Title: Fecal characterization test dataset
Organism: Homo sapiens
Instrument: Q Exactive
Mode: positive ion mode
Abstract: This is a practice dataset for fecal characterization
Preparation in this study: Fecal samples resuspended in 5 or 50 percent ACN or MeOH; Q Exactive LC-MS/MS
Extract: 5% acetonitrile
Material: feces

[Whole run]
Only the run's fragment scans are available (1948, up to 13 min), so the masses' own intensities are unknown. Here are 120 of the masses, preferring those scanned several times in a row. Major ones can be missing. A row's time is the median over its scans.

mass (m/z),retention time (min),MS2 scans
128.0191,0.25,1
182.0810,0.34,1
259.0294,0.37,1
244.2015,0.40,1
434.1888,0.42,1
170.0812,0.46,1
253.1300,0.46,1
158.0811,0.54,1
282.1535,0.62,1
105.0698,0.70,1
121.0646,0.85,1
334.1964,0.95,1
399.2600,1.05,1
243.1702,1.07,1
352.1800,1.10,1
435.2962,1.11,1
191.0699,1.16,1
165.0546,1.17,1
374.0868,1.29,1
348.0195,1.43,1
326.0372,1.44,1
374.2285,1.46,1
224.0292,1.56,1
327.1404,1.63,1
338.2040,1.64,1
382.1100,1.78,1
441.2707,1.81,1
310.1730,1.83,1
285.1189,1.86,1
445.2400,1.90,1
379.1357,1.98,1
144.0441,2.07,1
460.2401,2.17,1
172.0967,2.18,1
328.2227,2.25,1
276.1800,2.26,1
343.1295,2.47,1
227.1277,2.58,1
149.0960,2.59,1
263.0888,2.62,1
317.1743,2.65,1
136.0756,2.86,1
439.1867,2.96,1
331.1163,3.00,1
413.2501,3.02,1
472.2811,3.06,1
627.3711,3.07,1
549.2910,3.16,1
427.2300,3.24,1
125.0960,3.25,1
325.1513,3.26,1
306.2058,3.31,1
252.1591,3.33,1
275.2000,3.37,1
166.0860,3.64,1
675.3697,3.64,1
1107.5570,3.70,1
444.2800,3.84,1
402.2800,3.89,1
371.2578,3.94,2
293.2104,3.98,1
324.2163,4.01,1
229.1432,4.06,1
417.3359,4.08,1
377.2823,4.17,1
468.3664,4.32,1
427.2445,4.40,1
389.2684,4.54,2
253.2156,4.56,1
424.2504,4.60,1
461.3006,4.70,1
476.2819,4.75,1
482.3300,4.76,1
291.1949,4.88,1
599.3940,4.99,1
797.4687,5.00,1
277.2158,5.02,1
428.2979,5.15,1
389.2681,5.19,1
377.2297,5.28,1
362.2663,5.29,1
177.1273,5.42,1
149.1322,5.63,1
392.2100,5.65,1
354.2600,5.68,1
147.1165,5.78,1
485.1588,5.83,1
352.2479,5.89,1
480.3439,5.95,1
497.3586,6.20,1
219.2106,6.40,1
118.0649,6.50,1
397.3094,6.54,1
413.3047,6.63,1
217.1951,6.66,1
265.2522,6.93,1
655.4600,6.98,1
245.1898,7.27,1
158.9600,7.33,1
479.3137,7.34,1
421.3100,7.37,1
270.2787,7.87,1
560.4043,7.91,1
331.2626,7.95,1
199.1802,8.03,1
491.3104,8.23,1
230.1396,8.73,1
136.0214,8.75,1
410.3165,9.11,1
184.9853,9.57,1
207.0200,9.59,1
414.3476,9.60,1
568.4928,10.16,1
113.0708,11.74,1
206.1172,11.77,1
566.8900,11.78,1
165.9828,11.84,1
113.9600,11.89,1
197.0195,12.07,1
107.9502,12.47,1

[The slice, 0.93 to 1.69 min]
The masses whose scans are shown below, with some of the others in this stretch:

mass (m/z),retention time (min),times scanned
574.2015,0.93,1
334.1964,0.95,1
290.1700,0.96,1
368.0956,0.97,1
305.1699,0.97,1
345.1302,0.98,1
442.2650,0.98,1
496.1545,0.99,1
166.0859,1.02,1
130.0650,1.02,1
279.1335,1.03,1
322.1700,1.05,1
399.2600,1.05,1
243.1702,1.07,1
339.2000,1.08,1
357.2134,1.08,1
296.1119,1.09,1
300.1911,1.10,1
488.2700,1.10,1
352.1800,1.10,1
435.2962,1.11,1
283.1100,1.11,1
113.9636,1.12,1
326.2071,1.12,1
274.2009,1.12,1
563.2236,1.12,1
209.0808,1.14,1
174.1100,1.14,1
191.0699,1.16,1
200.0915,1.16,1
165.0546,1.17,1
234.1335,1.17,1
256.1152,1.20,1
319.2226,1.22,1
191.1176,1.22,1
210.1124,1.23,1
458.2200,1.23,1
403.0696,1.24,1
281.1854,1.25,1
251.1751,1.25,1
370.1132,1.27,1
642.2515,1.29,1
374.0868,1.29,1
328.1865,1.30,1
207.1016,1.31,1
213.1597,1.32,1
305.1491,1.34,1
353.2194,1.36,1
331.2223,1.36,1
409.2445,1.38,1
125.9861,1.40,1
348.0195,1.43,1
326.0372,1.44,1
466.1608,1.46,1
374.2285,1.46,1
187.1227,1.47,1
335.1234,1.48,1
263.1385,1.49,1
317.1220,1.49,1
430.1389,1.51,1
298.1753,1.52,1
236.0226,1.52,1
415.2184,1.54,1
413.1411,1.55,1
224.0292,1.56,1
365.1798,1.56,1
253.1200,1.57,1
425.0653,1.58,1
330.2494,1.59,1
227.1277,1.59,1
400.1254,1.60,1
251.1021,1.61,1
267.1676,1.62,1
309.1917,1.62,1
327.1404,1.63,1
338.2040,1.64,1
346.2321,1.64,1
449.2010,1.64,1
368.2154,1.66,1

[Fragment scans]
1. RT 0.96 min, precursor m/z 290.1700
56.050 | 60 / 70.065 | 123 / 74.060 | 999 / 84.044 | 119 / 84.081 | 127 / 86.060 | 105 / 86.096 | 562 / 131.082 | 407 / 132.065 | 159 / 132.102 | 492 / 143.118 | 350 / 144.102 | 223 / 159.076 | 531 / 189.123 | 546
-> Likely formula C12H23N3O5 ([M+H]+, ion C12H24N3O5+). (p = 0.98). Class: Carboxylic acids and derivatives.
Peak formulas, by exact mass:
- 56.050: C3H6N+
- 70.065: C4H8N+
- 74.060: C3H8NO+
- 84.044: C4H6NO+
- 84.081: C5H10N+
- 86.060: C4H8NO+
- 86.096: C5H12N+
- 131.082: C5H11N2O2+
- 132.065: C5H10NO3+
- 132.102: C6H14NO2+
- 143.118: C7H15N2O+
- 144.102: C7H14NO2+
- 159.076: C6H11N2O3+
- 189.123: C8H17N2O3+
Structure candidates for C12H23N3O5 [M+H]+, most likely first:
- Thr-Gly-Leu, CC(C)CC(NC(=O)CNC(=O)C(N)C(C)O)C(=O)O: 29%
- Thr-Gly-Ile, CCC(C)C(NC(=O)CNC(=O)C(N)C(C)O)C(=O)O: 13%
- something else: 58%

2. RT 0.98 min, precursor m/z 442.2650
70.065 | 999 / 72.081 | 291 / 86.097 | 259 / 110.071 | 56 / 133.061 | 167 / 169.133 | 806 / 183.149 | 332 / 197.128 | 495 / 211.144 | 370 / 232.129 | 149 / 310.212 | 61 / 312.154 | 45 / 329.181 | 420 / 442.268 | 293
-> Likely formula C20H35N5O6 ([M+H]+, ion C20H36N5O6+). (p = 1.00). Class: Polypeptides.
Peak formulas, by exact mass:
- 70.065: C4H8N+
- 72.081: C4H10N+
- 86.097: C5H12N+
- 110.071: C5H8N3+
- 133.061: C4H9N2O3+
- 169.133: C9H17N2O+
- 183.149: C10H19N2O+
- 197.128: C10H17N2O2+
- 211.144: C11H19N2O2+
- 232.129: C9H18N3O4+
- 310.212: C16H28N3O3+
- 329.181: C14H25N4O5+
- 442.268: C20H36N5O6+ (precursor)
Structure candidates for C20H35N5O6 [M+H]+, most likely first:
- CCC(C)C(N)C(=O)N1CCCC1C(=O)NC(C(=O)NC(CC(N)=O)C(=O)O)C(C)C (in silico): 6%
- CC(C)CC(N)C(=O)N1CCCC1C(=O)NC(C(=O)NC(CC(N)=O)C(=O)O)C(C)C (in silico): 6%
- something else: 88%

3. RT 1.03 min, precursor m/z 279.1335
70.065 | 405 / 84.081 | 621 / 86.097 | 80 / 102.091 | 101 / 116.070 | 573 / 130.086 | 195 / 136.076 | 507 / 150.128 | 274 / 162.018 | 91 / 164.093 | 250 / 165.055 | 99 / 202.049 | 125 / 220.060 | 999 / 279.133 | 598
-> Tentative composition C14H19N2O4+. (p = 0.66). Class: Carboxylic acids and derivatives.
Peak formulas, by exact mass:
- 70.065: C4H8N+
- 84.081: C5H10N+
- 86.097: C5H12N+
- 102.091: C5H12NO+
- 116.070: C5H10NO2+
- 130.086: C6H12NO2+
- 136.076: C8H10NO+
- 150.128: C10H16N+
- 165.055: C9H9O3+
- 202.049: C11H8NO3+
- 220.060: C11H10NO4+ (C3H9N lost)
- 279.133: C14H19N2O4+ (precursor)

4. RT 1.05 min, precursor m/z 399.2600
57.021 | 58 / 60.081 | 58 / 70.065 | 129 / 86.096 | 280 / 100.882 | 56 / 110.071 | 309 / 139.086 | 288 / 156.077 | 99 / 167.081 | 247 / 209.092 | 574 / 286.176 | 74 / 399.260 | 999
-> Formula candidates: C19H35N4O5+, score 0.72. If right, neutral C19H34N4O5, [M+H]+. Assuming C19H35N4O5+: fragment formulas: 286.176 C13H24N3O4+, 209.092 C10H13N2O3+, 167.081 C8H11N2O2+, 156.077 C6H10N3O2+, 139.086 C7H11N2O+, 110.071 C5H8N3+, 86.096 C5H12N+, 70.065 C4H8N+, 60.081 C3H10N+. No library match.

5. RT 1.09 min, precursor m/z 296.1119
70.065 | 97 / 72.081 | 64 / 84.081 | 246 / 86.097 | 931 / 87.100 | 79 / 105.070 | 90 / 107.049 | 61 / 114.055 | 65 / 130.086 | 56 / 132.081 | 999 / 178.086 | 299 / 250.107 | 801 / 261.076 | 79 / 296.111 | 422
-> Likely formula C14H17NO6 ([M+H]+, ion C14H18NO6+). (p = 0.86). Class: Carboxylic acids and derivatives.
Peak formulas, by exact mass:
- 70.065: C4H8N+
- 72.081: C4H10N+
- 84.081: C5H10N+
- 86.097: C5H12N+
- 105.070: C8H9+
- 107.049: C7H7O+
- 114.055: C5H8NO2+
- 130.086: C6H12NO2+
- 132.081: C9H10N+
- 178.086: C10H12NO2+
- 250.107: C13H16NO4+ (CH2O2 lost)
- 261.076: C14H13O5+ (H2O + NH3 lost)
- 296.111: C14H18NO6+ (precursor)

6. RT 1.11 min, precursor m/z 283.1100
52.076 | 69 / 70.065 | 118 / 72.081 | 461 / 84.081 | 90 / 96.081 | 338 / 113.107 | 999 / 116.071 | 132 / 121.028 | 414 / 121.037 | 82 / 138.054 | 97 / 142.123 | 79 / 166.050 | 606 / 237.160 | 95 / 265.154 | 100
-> Fragments with one fitting formula: 142.123 C8H16NO+, 116.071 C5H10NO2+, 113.107 C6H13N2+, 96.081 C6H10N+, 84.081 C5H10N+, 72.081 C4H10N+, 70.065 C4H8N+. Formula candidates: C13H19N2O3S+, score 0.08. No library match.

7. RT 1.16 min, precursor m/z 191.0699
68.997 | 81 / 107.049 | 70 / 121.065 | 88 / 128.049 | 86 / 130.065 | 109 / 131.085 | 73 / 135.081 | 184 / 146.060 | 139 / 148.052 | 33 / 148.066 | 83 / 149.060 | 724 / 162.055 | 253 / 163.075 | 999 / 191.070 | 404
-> Ion formula C11H11O3+; adduct and structure open. (p = 0.99).
Peak formulas, by exact mass:
- 68.997: C3HO2+
- 107.049: C7H7O+ (C4H4O2 lost)
- 121.065: C8H9O+ (C3H2O2 lost)
- 135.081: C9H11O+ (C2O2 lost)
- 149.060: C9H9O2+ (C2H2O lost)
- 163.075: C10H11O2+ (CO lost)
- 191.070: C11H11O3+ (precursor)

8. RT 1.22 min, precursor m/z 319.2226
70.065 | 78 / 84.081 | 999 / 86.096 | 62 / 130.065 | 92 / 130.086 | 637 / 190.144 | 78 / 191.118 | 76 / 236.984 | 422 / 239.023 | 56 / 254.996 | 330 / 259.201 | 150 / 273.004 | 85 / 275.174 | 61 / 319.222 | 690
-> Tentative composition C15H31N2O5+. (p = 0.52).
Peak formulas, by exact mass:
- 70.065: C4H8N+
- 84.081: C5H10N+
- 86.096: C5H12N+
- 130.065: C9H8N+
- 130.086: C6H12NO2+
- 190.144: C9H20NO3+
- 259.201: C13H27N2O3+ (C2H4O2 lost)
- 319.222: C15H31N2O5+ (precursor)
Structure candidates for C15H30N2O5 [M+H]+, most likely first:
- Pegvaliase, COCCOCCCCCC(=O)NCCCCC(N)C(=O)O: 23%
- something else: 77%

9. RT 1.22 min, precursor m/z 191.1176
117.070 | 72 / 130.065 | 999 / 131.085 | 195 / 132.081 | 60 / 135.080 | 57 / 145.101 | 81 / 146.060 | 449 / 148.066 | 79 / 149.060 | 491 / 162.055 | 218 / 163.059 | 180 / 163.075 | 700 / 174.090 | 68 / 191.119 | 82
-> Ion formula C11H15N2O+; adduct and structure open. (p = 0.92). Class: Indoles and derivatives.
Peak formulas, by exact mass:
- 117.070: C9H9+ (C2H6N2O lost)
- 130.065: C9H8N+ (C2H7NO lost)
- 131.085: C10H11+ (CH4N2O lost)
- 132.081: C9H10N+ (C2H5NO lost)
- 135.080: C9H11O+ (C2H4N2 lost)
- 146.060: C9H8NO+ (C2H7N lost)
- 191.119: C11H15N2O+ (precursor)

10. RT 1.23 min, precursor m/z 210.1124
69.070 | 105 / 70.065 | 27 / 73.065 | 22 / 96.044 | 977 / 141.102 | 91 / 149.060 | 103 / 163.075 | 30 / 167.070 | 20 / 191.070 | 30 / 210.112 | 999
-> Tentative composition C11H16NO3+. (p = 0.58).
Peak formulas, by exact mass:
- 69.070: C5H9+
- 96.044: C5H6NO+
- 149.060: C9H9O2+ (C2H7NO lost)
- 210.112: C11H16NO3+ (precursor)
Structure candidates for C11H15NO3 [M+H]+, most likely first:
- 6-(4-oxo-1-pyridinyl)hexanoic acid, O=C(O)CCCCCn1ccc(=O)cc1: 11%
- 6-pyridin-3-yloxyhexanoic acid, O=C(O)CCCCCOc1cccnc1: 5%
- something else: 84%

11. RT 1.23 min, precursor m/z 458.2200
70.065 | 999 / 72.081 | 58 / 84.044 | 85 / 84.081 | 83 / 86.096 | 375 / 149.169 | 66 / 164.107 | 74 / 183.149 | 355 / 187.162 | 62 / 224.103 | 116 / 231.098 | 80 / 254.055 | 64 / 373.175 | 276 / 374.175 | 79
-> Fragments with one fitting formula: 164.107 C10H14NO+, 86.096 C5H12N+, 84.081 C5H10N+, 84.044 C4H6NO+, 72.081 C4H10N+, 70.065 C4H8N+. No confident formula. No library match.

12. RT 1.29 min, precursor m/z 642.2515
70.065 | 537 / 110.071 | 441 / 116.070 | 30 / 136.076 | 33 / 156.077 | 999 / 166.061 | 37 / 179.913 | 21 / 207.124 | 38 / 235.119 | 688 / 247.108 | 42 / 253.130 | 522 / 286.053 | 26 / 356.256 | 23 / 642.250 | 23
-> Ion formula C29H36N7O10+; adduct and structure open. (p = 0.98). Class: Polypeptides.
Peak formulas, by exact mass:
- 70.065: C4H8N+
- 110.071: C5H8N3+
- 156.077: C6H10N3O2+
- 235.119: C11H15N4O2+
- 247.108: C13H15N2O3+
- 253.130: C11H17N4O3+
- 642.250: C29H36N7O10+ (precursor)

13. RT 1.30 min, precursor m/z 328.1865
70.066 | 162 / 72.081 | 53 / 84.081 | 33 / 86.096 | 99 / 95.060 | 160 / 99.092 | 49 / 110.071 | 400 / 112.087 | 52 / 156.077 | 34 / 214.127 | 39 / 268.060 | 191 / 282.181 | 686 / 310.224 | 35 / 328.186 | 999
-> Likely formula C15H25N3O5 ([M+H]+, ion C15H26N3O5+). (p = 0.87). Class: Carboxylic acids and derivatives.
Peak formulas, by exact mass:
- 70.066: C4H8N+
- 72.081: C4H10N+
- 84.081: C5H10N+
- 86.096: C5H12N+
- 95.060: C5H7N2+
- 99.092: C5H11N2+
- 110.071: C5H8N3+
- 112.087: C5H10N3+
- 156.077: C6H10N3O2+
- 282.181: C14H24N3O3+ (CH2O2 lost)
- 328.186: C15H26N3O5+ (precursor)
Structure candidates for C15H25N3O5 [M+H]+, most likely first:
- O=C(CCCCCCC(O)CO)NC(Cc1cnc[nH]1)C(=O)O (in silico): 11%
- something else: 89%

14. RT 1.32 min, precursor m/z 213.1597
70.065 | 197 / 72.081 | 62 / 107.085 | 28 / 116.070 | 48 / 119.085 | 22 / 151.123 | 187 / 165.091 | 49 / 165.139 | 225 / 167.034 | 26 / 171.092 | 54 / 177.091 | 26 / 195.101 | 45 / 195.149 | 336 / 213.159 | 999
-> Ion formula C11H21N2O2+; adduct and structure open. (p = 0.94).
Peak formulas, by exact mass:
- 70.065: C4H8N+
- 72.081: C4H10N+
- 107.085: C8H11+
- 116.070: C5H10NO2+ (C6H11N lost)
- 119.085: C9H11+
- 151.123: C9H15N2+ (C2H6O2 lost)
- 165.139: C10H17N2+ (CH4O2 lost)
- 195.149: C11H19N2O+ (H2O lost)
- 213.159: C11H21N2O2+ (precursor)

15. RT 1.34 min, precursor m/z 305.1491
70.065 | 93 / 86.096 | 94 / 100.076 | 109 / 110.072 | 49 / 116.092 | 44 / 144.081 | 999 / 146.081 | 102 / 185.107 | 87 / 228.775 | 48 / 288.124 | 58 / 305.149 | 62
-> Likely formula C16H20N2O4 ([M+H]+, ion C16H21N2O4+). (p = 0.87).
Peak formulas, by exact mass:
- 70.065: C4H8N+
- 86.096: C5H12N+
- 100.076: C5H10NO+
- 144.081: C10H10N+
- 146.081: C6H12NO3+
- 185.107: C12H13N2+
- 288.124: C16H18NO4+ (NH3 lost)
- 305.149: C16H21N2O4+ (precursor)

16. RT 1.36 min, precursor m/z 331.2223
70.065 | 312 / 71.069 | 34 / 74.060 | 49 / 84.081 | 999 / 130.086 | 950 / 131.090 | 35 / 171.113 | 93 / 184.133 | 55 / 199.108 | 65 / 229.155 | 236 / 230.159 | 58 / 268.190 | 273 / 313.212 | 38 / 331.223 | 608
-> Likely formula C16H30N2O5 ([M+H]+, ion C16H31N2O5+). (p = 0.96). Class: Carboxylic acids and derivatives.
Peak formulas, by exact mass:
- 70.065: C4H8N+
- 74.060: C3H8NO+
- 84.081: C5H10N+
- 130.086: C6H12NO2+
- 171.113: C8H15N2O2+
- 184.133: C10H18NO2+
- 199.108: C9H15N2O3+
- 229.155: C11H21N2O3+
- 268.190: C15H26NO3+ (CH5NO2 lost)
- 331.223: C16H31N2O5+ (precursor)

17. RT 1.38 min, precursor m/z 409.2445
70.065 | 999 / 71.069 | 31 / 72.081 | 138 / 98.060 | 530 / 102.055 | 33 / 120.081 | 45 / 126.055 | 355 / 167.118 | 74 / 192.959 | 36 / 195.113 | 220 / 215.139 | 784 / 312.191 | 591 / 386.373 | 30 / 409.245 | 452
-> Likely formula C20H32N4O5 ([M+H]+, ion C20H33N4O5+). (p = 1.00). Class: Polypeptides.
Peak formulas, by exact mass:
- 70.065: C4H8N+
- 72.081: C4H10N+
- 98.060: C5H8NO+
- 120.081: C8H10N+
- 126.055: C6H8NO2+
- 167.118: C9H15N2O+
- 195.113: C10H15N2O2+
- 215.139: C10H19N2O3+
- 312.191: C15H26N3O4+ (C5H7NO lost)
- 409.245: C20H33N4O5+ (precursor)
Structure candidates for C20H32N4O5 [M+H]+, most likely first:
- CC(C)C(NC(=O)C1CCCN1C(=O)C1CCCN1C(=O)C1CCCN1)C(=O)O (in silico): 22%
- something else: 78%

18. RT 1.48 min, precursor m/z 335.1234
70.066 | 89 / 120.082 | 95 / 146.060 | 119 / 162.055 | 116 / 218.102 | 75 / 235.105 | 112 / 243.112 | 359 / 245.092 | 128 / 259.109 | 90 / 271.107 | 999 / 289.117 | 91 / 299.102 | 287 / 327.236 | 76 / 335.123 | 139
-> Ion formula C16H19N2O6+; adduct and structure open. (p = 0.99).
Peak formulas, by exact mass:
- 70.066: C4H8N+
- 120.082: C8H10N+
- 146.060: C9H8NO+
- 162.055: C9H8NO2+
- 243.112: C14H15N2O2+ (C2H4O4 lost)
- 245.092: C13H13N2O3+ (C3H6O3 lost)
- 271.107: C15H15N2O3+ (CH2O2 + H2O lost)
- 299.102: C16H15N2O4+ (2 H2O lost)
- 335.123: C16H19N2O6+ (precursor)

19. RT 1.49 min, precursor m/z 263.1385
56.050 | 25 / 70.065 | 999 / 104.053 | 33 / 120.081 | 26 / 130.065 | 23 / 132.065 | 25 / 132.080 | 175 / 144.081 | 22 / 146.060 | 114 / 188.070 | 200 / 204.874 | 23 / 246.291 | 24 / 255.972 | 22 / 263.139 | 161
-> Ion formula C14H19N2O3+; adduct and structure open. (p = 1.00).
Peak formulas, by exact mass:
- 70.065: C4H8N+
- 132.080: C9H10N+
- 146.060: C9H8NO+
- 188.070: C11H10NO2+ (C3H9NO lost)
- 263.139: C14H19N2O3+ (precursor)

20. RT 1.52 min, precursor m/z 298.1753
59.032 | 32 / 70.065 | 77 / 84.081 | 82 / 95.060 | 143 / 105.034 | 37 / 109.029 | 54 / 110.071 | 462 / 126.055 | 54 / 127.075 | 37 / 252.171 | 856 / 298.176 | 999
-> Tentative composition C14H24N3O4+. (p = 0.64). Class: Carboxylic acids and derivatives.
Peak formulas, by exact mass:
- 70.065: C4H8N+
- 84.081: C5H10N+
- 95.060: C5H7N2+
- 105.034: C7H5O+
- 109.029: C6H5O2+
- 110.071: C5H8N3+
- 126.055: C6H8NO2+
- 127.075: C7H11O2+
- 252.171: C13H22N3O2+ (CH2O2 lost)
- 298.176: C14H24N3O4+ (precursor)
Structure candidates for C14H23N3O4 [M+H]+, most likely first:
- O=C(CCCCCCCO)NC(Cc1cnc[nH]1)C(=O)O (in silico): 6%
- CCCCCCC(O)C(=O)NC(Cc1cnc[nH]1)C(=O)O (in silico): 5%
- something else: 89%

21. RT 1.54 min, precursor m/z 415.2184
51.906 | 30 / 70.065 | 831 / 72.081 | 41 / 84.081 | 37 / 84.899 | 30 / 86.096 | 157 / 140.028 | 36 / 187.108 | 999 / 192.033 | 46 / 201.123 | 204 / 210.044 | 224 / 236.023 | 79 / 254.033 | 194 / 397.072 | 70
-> Likely formula C18H30N4O7 ([M+H]+, ion C18H31N4O7+). (p = 0.95). Class: Polypeptides.
Peak formulas, by exact mass:
- 70.065: C4H8N+
- 72.081: C4H10N+
- 86.096: C5H12N+
- 187.108: C8H15N2O3+
- 201.123: C9H17N2O3+

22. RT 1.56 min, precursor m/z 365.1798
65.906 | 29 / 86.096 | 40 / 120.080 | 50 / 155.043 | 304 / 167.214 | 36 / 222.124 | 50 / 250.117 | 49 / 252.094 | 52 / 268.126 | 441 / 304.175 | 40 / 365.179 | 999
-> Likely formula C15H26N4O5 ([M+Na]+, ion C15H26N4NaO5+).

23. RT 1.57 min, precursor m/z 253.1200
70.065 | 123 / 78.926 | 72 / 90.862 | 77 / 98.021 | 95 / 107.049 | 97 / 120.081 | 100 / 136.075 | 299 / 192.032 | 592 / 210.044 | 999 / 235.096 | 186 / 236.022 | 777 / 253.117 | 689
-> Fragments with one fitting formula: 136.075 C8H10NO+, 120.081 C8H10N+, 107.049 C7H7O+, 70.065 C4H8N+. No confident formula. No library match.

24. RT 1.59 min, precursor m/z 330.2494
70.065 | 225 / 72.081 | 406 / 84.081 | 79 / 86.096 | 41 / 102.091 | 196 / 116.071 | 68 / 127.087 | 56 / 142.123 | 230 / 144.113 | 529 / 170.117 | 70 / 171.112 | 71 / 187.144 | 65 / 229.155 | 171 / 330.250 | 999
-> Tentative composition C15H32N5O3+. (p = 0.75). Class: Carboxylic acids and derivatives.
Peak formulas, by exact mass:
- 70.065: C4H8N+
- 72.081: C4H10N+
- 84.081: C5H10N+
- 86.096: C5H12N+
- 102.091: C5H12NO+
- 116.071: C5H10NO2+
- 127.087: C6H11N2O+
- 142.123: C8H16NO+
- 144.113: C6H14N3O+
- 170.117: C9H16NO2+
- 187.144: C9H19N2O2+
- 229.155: C11H21N2O3+
- 330.250: C15H32N5O3+ (precursor)

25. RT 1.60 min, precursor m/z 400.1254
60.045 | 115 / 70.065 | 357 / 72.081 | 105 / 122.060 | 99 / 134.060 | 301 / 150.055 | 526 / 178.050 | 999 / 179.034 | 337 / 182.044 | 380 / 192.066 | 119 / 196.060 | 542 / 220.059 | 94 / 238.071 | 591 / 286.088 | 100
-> Ion formula C17H22NO10+; adduct and structure open. (p = 1.00).
Peak formulas, by exact mass:
- 60.045: C2H6NO+
- 70.065: C4H8N+
- 72.081: C4H10N+
- 122.060: C7H8NO+
- 134.060: C8H8NO+
- 150.055: C8H8NO2+
- 178.050: C9H8NO3+
- 179.034: C9H7O4+
- 182.044: C8H8NO4+
- 192.066: C10H10NO3+
- 196.060: C9H10NO4+
- 238.071: C11H12NO5+
Structure candidates, most likely first:
- CC(=O)OCC(OC(C)=O)C(OC(C)=O)C1OC(C(=O)O)=CC2OC(C)=NC21 as [M+H]+: 26%
- CC(=O)NC1C(O)C=C(C(=O)O)OC1C(OC(C)=O)C(COC(C)=O)OC(C)=O as [M+H-H2O]+: 13%
- something else: 61%

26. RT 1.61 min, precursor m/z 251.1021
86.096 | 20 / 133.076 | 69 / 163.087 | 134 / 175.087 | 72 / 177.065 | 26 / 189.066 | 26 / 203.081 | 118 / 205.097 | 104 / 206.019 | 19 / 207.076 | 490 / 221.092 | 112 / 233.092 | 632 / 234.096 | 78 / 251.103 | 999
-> Ion formula C12H15N2O4+; adduct and structure open. (p = 0.99).
Peak formulas, by exact mass:
- 133.076: C8H9N2+
- 163.087: C9H11N2O+ (C3H4O3 lost)
- 175.087: C10H11N2O+ (C2H4O3 lost)
- 177.065: C9H9N2O2+ (C3H6O2 lost)
- 189.066: C10H9N2O2+ (C2H6O2 lost)
- 203.081: C11H11N2O2+ (CH4O2 lost)
- 205.097: C11H13N2O2+ (CH2O2 lost)
- 207.076: C10H11N2O3+ (C2H4O lost)
- 221.092: C11H13N2O3+ (CH2O lost)
- 233.092: C12H13N2O3+ (H2O lost)
- 251.103: C12H15N2O4+ (precursor)

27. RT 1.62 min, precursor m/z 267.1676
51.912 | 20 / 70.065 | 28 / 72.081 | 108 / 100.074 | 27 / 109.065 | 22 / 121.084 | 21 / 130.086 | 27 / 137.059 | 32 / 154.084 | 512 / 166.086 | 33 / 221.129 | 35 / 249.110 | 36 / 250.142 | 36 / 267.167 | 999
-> Likely formula C12H24N2O3 ([M+Na]+, ion C12H24N2NaO3+). (p = 0.93). Class: Carboxylic acids and derivatives.
Peak formulas, by exact mass:
- 70.065: C4H8N+
- 72.081: C4H10N+
- 109.065: C7H9O+
- 130.086: C6H12NO2+
- 137.059: C8H9O2+
- 154.084: C6H13NNaO2+
- 166.086: C9H12NO2+
- 267.167: C12H24N2NaO3+ (precursor)
Structure candidates for C12H24N2O3 [M+Na]+, most likely first:
- Leucylleucine, CC(C)CC(N)C(=O)NC(CC(C)C)C(=O)O: 23%
- H-Ile-Leu-OH, CCC(C)C(N)C(=O)NC(CC(C)C)C(=O)O: 7%
- Isoleucylisoleucine, CCC(C)C(N)C(=O)NC(C(=O)O)C(C)CC: 6%
- H-Leu-Ile-OH, CCC(C)C(NC(=O)C(N)CC(C)C)C(=O)O: 4%
- something else: 60%

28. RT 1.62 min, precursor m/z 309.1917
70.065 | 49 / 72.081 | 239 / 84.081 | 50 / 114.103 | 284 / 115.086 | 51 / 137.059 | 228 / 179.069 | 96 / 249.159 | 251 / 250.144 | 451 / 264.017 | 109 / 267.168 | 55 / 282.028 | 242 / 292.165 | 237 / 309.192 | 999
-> Likely formula C15H24N4O3 ([M+H]+, ion C15H25N4O3+). (p = 0.96).
Peak formulas, by exact mass:
- 70.065: C4H8N+
- 72.081: C4H10N+
- 84.081: C5H10N+
- 114.103: C5H12N3+
- 115.086: C5H11N2O+
- 137.059: C8H9O2+
- 249.159: C14H21N2O2+ (CH4N2O lost)
- 250.144: C14H20NO3+ (CH5N3 lost)
- 292.165: C15H22N3O3+ (NH3 lost)
- 309.192: C15H25N4O3+ (precursor)
Structure candidates for C15H24N4O3 [M+H]+, most likely first:
- COc1cc(CCC(=O)NCCCCNC(=N)N)ccc1O (in silico): 13%
- COc1ccc(CCC(=O)NCCCCNC(=N)N)cc1O (in silico): 7%
- something else: 80%

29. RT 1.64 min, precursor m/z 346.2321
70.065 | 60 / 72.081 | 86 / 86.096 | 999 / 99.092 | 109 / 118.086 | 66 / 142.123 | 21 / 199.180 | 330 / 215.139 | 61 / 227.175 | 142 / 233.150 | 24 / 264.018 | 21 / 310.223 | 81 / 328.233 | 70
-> Likely formula C16H31N3O5 ([M+H]+, ion C16H32N3O5+). (p = 0.96). Class: Polypeptides.
Peak formulas, by exact mass:
- 70.065: C4H8N+
- 72.081: C4H10N+
- 86.096: C5H12N+
- 99.092: C5H11N2+
- 118.086: C5H12NO2+
- 199.180: C11H23N2O+
- 215.139: C10H19N2O3+
- 227.175: C12H23N2O2+

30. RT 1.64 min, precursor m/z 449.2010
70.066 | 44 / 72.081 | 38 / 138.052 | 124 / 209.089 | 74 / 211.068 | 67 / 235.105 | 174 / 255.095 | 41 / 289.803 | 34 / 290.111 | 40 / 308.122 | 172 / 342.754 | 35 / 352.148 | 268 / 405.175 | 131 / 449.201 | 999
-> Likely formula C19H30N4O7 ([M+Na]+, ion C19H30N4NaO7+). (p = 0.98). Class: Polypeptides.
Peak formulas, by exact mass:
- 70.066: C4H8N+
- 72.081: C4H10N+
- 138.052: C5H9NNaO2+
- 209.089: C8H14N2NaO3+
- 211.068: C7H12N2NaO4+
- 235.105: C10H16N2NaO3+
- 255.095: C9H16N2NaO5+
- 290.111: C12H17N3NaO4+
- 308.122: C12H19N3NaO5+
- 352.148: C14H23N3NaO6+ (C5H7NO lost)
- 449.201: C19H30N4NaO7+ (precursor)

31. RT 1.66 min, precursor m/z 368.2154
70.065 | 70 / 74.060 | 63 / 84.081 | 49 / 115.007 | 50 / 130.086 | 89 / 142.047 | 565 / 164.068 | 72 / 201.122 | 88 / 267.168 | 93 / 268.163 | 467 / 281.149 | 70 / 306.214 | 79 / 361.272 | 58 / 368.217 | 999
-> Elutes with scan 29, and together they fit one molecule, C16H31N3O5, as [M+H]+ there and [M+Na]+ here. So this ion is probably C16H31N3NaO5+.
Peak formulas, by exact mass:
- 70.065: C4H8N+
- 74.060: C3H8NO+
- 84.081: C5H10N+
- 130.086: C6H12NO2+
- 142.047: C4H9NNaO3+
- 164.068: C7H11NNaO2+
- 267.168: C12H24N2NaO3+
- 268.163: C11H23N3NaO3+
- 281.149: C14H21N2O4+
- 368.217: C16H31N3NaO5+ (precursor)
Structure candidates for C16H31N3O5 [M+Na]+, most likely first:
- COCCC(NC(=O)C(CC(C)C)NC(=O)OC(C)(C)C)C(N)=O: 29%
- CCOCC(NC(=O)C(CC(C)C)NC(=O)OC(C)(C)C)C(N)=O: 6%
- something else: 65%

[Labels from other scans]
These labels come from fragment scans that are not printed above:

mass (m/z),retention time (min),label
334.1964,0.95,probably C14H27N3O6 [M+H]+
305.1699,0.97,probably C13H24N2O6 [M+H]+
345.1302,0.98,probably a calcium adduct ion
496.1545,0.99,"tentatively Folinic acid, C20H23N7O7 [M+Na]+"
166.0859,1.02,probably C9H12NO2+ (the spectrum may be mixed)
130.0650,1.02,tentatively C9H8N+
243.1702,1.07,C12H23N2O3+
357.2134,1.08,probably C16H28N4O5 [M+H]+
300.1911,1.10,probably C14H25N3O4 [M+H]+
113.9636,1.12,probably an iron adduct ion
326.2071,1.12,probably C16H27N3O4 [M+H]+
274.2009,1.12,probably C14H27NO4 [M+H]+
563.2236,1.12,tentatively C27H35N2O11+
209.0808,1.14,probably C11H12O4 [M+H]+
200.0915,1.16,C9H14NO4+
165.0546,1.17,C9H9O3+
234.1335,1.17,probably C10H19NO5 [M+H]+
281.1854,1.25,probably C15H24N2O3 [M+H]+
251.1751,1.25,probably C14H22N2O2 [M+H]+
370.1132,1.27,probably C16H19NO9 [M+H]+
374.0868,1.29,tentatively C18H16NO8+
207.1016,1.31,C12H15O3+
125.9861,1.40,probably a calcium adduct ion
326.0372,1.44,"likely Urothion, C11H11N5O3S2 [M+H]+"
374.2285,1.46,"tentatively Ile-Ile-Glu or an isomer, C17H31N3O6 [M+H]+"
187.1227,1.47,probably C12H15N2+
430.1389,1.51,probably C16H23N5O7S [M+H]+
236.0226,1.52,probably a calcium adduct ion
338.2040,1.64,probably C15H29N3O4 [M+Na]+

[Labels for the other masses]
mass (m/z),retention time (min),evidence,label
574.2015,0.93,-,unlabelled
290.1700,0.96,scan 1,probably C12H23N3O5 [M+H]+
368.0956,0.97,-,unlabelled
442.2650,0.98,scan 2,probably C20H35N5O6 [M+H]+
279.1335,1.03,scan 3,tentatively C14H19N2O4+
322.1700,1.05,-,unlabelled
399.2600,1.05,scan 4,unlabelled
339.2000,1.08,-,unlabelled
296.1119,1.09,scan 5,probably C14H17NO6 [M+H]+
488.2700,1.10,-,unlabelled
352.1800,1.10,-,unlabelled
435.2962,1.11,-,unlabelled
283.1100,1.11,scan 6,unlabelled
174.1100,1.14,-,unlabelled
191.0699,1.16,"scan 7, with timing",probably [M+H-H2O]+ of the molecule that gives 209.0808 (C11H12O4)
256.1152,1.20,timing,probably [M+Na]+ of the molecule that gives 234.1335 (C10H19NO5)
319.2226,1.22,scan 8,tentatively C15H31N2O5+
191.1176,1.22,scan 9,C11H15N2O+
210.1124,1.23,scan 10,tentatively C11H16NO3+
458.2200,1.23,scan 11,unlabelled
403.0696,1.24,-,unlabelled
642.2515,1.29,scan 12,C29H36N7O10+
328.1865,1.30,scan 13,probably C15H25N3O5 [M+H]+
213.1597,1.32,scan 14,C11H21N2O2+
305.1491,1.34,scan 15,probably C16H20N2O4 [M+H]+
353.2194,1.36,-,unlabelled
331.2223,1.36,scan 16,probably C16H30N2O5 [M+H]+
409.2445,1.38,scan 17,probably C20H32N4O5 [M+H]+
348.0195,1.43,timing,probably [M+Na]+ of the molecule that gives 326.0372 (likely Urothion)
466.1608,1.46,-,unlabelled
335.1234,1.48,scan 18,C16H19N2O6+
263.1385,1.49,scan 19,C14H19N2O3+
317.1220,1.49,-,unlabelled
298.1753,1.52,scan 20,tentatively C14H24N3O4+
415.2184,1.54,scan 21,probably C18H30N4O7 [M+H]+
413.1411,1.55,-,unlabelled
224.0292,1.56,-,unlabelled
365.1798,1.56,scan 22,probably C15H26N4O5 [M+Na]+
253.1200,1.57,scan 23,unlabelled
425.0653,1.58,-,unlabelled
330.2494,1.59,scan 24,tentatively C15H32N5O3+
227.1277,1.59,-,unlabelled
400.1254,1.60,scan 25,C17H22NO10+
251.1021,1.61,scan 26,C12H15N2O4+
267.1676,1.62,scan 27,probably C12H24N2O3 [M+Na]+
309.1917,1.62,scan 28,probably C15H24N4O3 [M+H]+
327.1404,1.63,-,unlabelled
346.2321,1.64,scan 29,probably C16H31N3O5 [M+H]+
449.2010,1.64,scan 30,probably C19H30N4O7 [M+Na]+
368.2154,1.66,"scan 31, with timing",probably [M+Na]+ of the molecule that gives 346.2321 (C16H31N3O5)

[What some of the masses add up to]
- At 1.14 min, 2 masses probably come from one molecule, C11H12O4: 209.0808 [M+H]+ and 191.0699 [M+H-H2O]+.
- At 1.17 min, 2 masses probably come from one molecule, C10H19NO5: 234.1335 [M+H]+ and 256.1152 [M+Na]+.
- At 1.44 min, 2 masses probably come from one molecule, likely Urothion (C11H11N5O3S2): 326.0372 [M+H]+ and 348.0195 [M+Na]+.
- At 1.64 min, 2 masses probably come from one molecule, C16H31N3O5: 346.2321 [M+H]+ and 368.2154 [M+Na]+.